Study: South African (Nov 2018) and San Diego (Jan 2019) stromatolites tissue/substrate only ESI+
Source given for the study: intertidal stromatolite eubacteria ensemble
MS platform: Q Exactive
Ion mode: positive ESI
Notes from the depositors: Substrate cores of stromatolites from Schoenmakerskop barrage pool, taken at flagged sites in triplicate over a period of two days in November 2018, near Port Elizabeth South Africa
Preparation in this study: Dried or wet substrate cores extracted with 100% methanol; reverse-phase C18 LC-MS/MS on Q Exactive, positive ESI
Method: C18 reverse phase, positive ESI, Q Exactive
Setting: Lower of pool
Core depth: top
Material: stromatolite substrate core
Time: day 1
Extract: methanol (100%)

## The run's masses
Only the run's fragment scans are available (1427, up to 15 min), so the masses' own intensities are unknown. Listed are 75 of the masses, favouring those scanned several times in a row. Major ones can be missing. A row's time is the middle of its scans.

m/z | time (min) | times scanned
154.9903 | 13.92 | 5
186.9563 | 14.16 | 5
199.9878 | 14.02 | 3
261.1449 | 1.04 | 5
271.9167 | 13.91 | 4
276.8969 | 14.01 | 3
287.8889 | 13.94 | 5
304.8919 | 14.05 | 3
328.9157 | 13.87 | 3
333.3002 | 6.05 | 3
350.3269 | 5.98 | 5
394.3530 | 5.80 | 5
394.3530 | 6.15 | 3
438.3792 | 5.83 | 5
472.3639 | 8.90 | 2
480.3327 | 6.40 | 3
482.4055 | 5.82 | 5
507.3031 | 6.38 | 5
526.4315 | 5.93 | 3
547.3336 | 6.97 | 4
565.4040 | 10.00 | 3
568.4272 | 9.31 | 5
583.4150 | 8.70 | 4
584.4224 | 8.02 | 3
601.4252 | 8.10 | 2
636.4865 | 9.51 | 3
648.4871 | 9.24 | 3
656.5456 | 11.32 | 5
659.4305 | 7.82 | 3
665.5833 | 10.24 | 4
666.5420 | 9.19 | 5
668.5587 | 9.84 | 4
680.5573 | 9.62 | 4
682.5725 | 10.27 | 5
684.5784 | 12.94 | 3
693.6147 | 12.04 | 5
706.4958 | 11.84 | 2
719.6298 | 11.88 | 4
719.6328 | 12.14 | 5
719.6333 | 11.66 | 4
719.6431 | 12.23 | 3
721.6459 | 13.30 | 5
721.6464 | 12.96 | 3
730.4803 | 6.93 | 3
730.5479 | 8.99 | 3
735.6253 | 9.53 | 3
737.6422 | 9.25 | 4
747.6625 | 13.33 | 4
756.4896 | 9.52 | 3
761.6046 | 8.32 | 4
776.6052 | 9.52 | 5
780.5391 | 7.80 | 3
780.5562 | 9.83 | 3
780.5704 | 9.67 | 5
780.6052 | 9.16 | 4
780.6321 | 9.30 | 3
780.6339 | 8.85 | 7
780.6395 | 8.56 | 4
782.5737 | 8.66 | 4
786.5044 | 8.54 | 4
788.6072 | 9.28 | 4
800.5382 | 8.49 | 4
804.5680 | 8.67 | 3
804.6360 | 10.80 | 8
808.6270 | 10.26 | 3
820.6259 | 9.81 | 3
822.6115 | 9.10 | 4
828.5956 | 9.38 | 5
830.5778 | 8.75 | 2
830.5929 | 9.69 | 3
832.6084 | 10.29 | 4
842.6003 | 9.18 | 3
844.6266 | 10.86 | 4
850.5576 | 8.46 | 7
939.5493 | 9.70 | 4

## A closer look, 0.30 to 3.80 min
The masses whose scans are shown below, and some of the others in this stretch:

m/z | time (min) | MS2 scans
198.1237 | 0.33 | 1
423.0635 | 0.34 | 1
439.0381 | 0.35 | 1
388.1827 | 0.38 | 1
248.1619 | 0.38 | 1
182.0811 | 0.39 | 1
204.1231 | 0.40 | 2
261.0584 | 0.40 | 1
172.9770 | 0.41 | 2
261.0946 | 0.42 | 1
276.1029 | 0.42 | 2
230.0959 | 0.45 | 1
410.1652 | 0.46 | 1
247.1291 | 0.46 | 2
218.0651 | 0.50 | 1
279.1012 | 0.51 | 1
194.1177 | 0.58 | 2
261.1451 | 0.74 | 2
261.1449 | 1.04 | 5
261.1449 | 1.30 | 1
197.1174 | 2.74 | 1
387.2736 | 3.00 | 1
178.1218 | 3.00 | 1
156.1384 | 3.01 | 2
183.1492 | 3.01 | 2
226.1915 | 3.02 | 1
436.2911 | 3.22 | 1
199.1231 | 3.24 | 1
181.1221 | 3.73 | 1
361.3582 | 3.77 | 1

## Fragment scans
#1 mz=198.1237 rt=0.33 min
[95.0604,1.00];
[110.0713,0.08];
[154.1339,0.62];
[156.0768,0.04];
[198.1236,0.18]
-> Composition C9H16N3O2+; not identified further. (p = 0.98).
Possible structures for C9H15N3O2 [M+H]+ (probability): Hercynine, C[N+](C)(C)C(Cc1cnc[nH]1)C(=O)[O-]: 0.36 | CC(CC(=O)O)NCCc1c[nH]cn1: 0.03 | not listed: 0.61
Peaks: 95.0604 C5H7N2+ | 110.0713 C5H8N3+ | 154.1339 C8H16N3+ | 156.0768 C6H10N3O2+ | 198.1236 C9H16N3O2+ (precursor)

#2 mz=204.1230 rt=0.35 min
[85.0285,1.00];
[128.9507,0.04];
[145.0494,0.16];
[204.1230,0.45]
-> C9H18NO4, seen as [M]+; assigned to Acetylcarnitine, CC(=O)OC(CC(=O)O)C[N+](C)(C)C. (p = 0.97).
Possible structures for C9H18NO4 [M]+ (probability): Acetylcarnitine, CC(=O)OC(CC(=O)O)C[N+](C)(C)C: 0.97 | not listed: 0.03
Peaks: 85.0285 C4H5O2+ acylcarnitine marker | 145.0494 C6H9O4+ (piece *CC(CC(=O)O)OC(C)=O) | 204.1230 C9H18NO4+ (precursor)

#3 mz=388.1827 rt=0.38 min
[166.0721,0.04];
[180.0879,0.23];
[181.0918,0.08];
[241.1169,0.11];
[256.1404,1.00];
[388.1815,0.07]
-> Likely formula C15H25N5O7 ([M+H]+, ion C15H26N5O7+). (p = 0.80).
Peaks: 166.0721 C6H8N5O+ | 180.0879 C7H10N5O+ | 256.1404 C10H18N5O3+ | 388.1815 C15H26N5O7+ (precursor)

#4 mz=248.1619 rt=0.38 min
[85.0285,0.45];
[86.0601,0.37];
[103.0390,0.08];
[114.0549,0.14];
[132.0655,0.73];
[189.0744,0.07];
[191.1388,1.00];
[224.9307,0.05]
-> Small ions: 132.0655 C5H10NO3+, 114.0549 C5H8NO2+, 103.0390 C4H7O3+, 86.0601 C4H8NO+, 85.0285 C4H5O2+.

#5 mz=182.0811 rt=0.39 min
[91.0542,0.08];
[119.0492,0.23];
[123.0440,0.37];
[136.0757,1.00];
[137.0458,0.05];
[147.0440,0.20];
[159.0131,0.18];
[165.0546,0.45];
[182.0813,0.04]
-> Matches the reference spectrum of Tyrosine. Formula C9H11NO3, ion [M+H]+, structure NC(Cc1ccc(O)cc1)C(=O)O. Isomers are not excluded. (Organic acids and derivatives > Carboxylic acids and derivatives).
Peaks: 91.0542 C7H7+ | 119.0492 C8H7O+ | 123.0440 C7H7O2+ | 136.0757 C8H10NO+ | 147.0440 C9H7O2+ | 165.0546 C9H9O3+ | 182.0813 C9H12NO3+ (precursor)

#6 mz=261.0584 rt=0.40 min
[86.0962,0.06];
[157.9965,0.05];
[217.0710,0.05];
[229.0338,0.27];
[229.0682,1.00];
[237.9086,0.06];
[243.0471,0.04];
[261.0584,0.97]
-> Best ion formula, uncertain: C8H14NaO8+. A better scan would help confirm this.

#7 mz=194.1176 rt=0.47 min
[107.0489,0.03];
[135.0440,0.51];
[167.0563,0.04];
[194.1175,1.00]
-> Composition C11H16NO2+; not identified further. (p = 0.99).
Peaks: 107.0489 C7H7O+ | 135.0440 C8H7O2+ | 194.1175 C11H16NO2+ (precursor)

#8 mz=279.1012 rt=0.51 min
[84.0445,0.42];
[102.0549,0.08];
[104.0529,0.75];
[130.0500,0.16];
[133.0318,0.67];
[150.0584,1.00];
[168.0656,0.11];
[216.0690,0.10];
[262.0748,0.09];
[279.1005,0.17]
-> [M+H]+, C10H18N2O5S, CSCCC(NC(=O)CCC(N)C(=O)O)C(=O)O, gamma-Glutamylmethionine [level 2]. (Organic acids and derivatives / Carboxylic acids and derivatives).
Peaks: 84.0445 C4H6NO+ | 102.0549 C4H8NO2+ (piece *CCC(N)C(=O)O) | 104.0529 C4H10NS+ | 130.0500 C5H8NO3+ (piece *C(=O)CCC(N)C(=O)O) | 133.0318 C5H9O2S+ (piece *C(CCSC)C(=O)O) | 150.0584 C5H12NO2S+ (piece *NC(CCSC)C(=O)O) | 168.0656 C8H10NO3+ | 216.0690 C9H14NO3S+ | 262.0748 C10H16NO5S+ | 279.1005 C10H19N2O5S+ (precursor)

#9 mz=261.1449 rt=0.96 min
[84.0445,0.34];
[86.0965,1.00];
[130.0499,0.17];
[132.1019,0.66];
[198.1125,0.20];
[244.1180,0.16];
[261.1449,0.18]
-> Neutral formula C11H20N2O5 ([M+H]+); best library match gamma-Glutamylleucine, SMILES CC(C)CC(NC(=O)CCC(N)C(=O)O)C(=O)O. Isomers are not excluded. Compound class: Carboxylic acids and derivatives.
Peaks: 84.0445 C4H6NO+ | 86.0965 C5H12N+ | 130.0499 C5H8NO3+ | 132.1019 C6H14NO2+ | 198.1125 C10H16NO3+ | 244.1180 C11H18NO5+ | 261.1449 C11H21N2O5+ (precursor)

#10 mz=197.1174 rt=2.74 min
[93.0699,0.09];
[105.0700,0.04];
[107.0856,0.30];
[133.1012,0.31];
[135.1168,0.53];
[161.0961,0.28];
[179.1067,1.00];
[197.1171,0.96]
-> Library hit: Loliolide; C11H16O3; [M+H]+; CC1(C)CC(O)CC2(C)OC(=O)C=C12. No standard was run, so an isomer is possible.
Peaks: 93.0699 C7H9+ | 105.0700 C8H9+ | 107.0856 C8H11+ | 133.1012 C10H13+ | 135.1168 C10H15+ | 161.0961 C11H13O+ | 179.1067 C11H15O2+ | 197.1171 C11H17O3+ (precursor)

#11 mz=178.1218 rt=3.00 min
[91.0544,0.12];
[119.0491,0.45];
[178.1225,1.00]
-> Composition C11H16NO+; not identified further. (p = 1.00).
Peaks: 91.0544 C7H7+ | 119.0491 C8H7O+ | 178.1225 C11H16NO+ (precursor)

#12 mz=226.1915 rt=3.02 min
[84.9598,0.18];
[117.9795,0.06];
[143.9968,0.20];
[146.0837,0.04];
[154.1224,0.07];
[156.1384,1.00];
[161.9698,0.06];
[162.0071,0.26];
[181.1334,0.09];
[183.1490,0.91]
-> Small ions: 156.1384 C9H18NO+. Candidate ion formulas, none certain: C12H24N3O+ 0.32.

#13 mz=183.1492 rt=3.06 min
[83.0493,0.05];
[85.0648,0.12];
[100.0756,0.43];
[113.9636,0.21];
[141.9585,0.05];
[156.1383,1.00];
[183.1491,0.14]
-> Likely formula C10H18N2O ([M+H]+, ion C10H19N2O+). (p = 0.95).
Peaks: 83.0493 C5H7O+ | 85.0648 C5H9O+ | 100.0756 C5H10NO+ | 156.1383 C9H18NO+ | 183.1491 C10H19N2O+ (precursor)

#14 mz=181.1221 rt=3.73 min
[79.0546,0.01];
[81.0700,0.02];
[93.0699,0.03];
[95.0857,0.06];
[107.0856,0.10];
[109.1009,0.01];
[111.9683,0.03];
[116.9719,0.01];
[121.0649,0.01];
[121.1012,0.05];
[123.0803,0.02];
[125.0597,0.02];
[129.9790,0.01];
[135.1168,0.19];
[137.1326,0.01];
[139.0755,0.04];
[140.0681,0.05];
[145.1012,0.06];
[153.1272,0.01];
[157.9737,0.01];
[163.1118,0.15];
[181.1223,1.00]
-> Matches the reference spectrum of Dihydroactinidiolide. Formula C11H16O2, ion [M+H]+, structure CC1(C)CCCC2(C)OC(=O)C=C12.
Peaks: 81.0700 C6H9+ | 93.0699 C7H9+ | 95.0857 C7H11+ | 107.0856 C8H11+ | 109.1009 C8H13+ | 121.1012 C9H13+ | 123.0803 C8H11O+ | 125.0597 C7H9O2+ | 135.1168 C10H15+ | 137.1326 C10H17+ | 139.0755 C8H11O2+ | 145.1012 C11H13+ | 153.1272 C10H17O+ | 163.1118 C11H15O+ | 181.1223 C11H17O2+ (precursor)

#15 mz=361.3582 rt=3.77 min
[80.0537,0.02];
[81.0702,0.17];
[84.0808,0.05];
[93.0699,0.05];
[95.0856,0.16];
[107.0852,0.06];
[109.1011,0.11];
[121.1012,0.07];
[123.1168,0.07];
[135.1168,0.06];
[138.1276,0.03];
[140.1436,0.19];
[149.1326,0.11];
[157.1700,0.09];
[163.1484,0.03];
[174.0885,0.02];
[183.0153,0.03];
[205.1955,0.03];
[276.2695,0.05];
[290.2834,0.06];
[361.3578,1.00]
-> Likely formula C24H44N2 ([M+H]+, ion C24H45N2+). (p = 0.96).
Peaks: 81.0702 C6H9+ | 84.0808 C5H10N+ | 93.0699 C7H9+ | 95.0856 C7H11+ | 107.0852 C8H11+ | 109.1011 C8H13+ | 121.1012 C9H13+ | 123.1168 C9H15+ | 135.1168 C10H15+ | 138.1276 C9H16N+ | 140.1436 C9H18N+ | 149.1326 C11H17+ | 157.1700 C9H21N2+ | 163.1484 C12H19+ | 205.1955 C15H25+ | 276.2695 C19H34N+ | 290.2834 C20H36N+ | 361.3578 C24H45N2+ (precursor)

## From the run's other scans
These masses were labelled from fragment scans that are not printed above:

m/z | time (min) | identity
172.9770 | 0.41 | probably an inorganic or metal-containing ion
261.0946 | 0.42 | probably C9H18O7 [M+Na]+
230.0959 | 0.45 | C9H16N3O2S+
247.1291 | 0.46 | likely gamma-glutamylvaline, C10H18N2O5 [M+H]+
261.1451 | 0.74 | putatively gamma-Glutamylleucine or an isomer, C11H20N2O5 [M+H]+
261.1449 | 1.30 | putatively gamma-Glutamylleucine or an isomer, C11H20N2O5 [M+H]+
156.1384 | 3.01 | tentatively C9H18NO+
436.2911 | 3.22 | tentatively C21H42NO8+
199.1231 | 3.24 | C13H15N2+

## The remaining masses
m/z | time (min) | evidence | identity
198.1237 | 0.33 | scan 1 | C9H16N3O2+
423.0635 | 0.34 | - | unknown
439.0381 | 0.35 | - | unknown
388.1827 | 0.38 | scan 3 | probably C15H25N5O7 [M+H]+
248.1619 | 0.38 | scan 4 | unknown
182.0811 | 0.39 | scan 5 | putatively Tyrosine, C9H11NO3 [M+H]+
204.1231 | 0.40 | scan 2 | Acetylcarnitine, C9H18NO4 [M]+
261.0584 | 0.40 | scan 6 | tentatively C8H14NaO8+
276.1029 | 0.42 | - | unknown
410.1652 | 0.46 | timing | probably [M+Na]+ of the molecule that gives 388.1827 (C15H25N5O7)
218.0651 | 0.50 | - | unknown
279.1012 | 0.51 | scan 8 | putatively gamma-Glutamylmethionine, C10H18N2O5S [M+H]+
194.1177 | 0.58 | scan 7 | C11H16NO2+
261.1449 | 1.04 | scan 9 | putatively gamma-Glutamylleucine or an isomer, C11H20N2O5 [M+H]+
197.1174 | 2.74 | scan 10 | putatively Loliolide, C11H16O3 [M+H]+
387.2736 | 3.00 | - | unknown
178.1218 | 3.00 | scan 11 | C11H16NO+
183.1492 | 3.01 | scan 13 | probably C10H18N2O [M+H]+
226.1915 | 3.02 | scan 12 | unknown
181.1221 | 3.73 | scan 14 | putatively Dihydroactinidiolide, C11H16O2 [M+H]+
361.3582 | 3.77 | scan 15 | probably C24H44N2 [M+H]+

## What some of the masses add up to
- At 0.38 min, 2 masses probably come from one molecule, C15H25N5O7: 388.1827 [M+H]+ and 410.1652 [M+Na]+.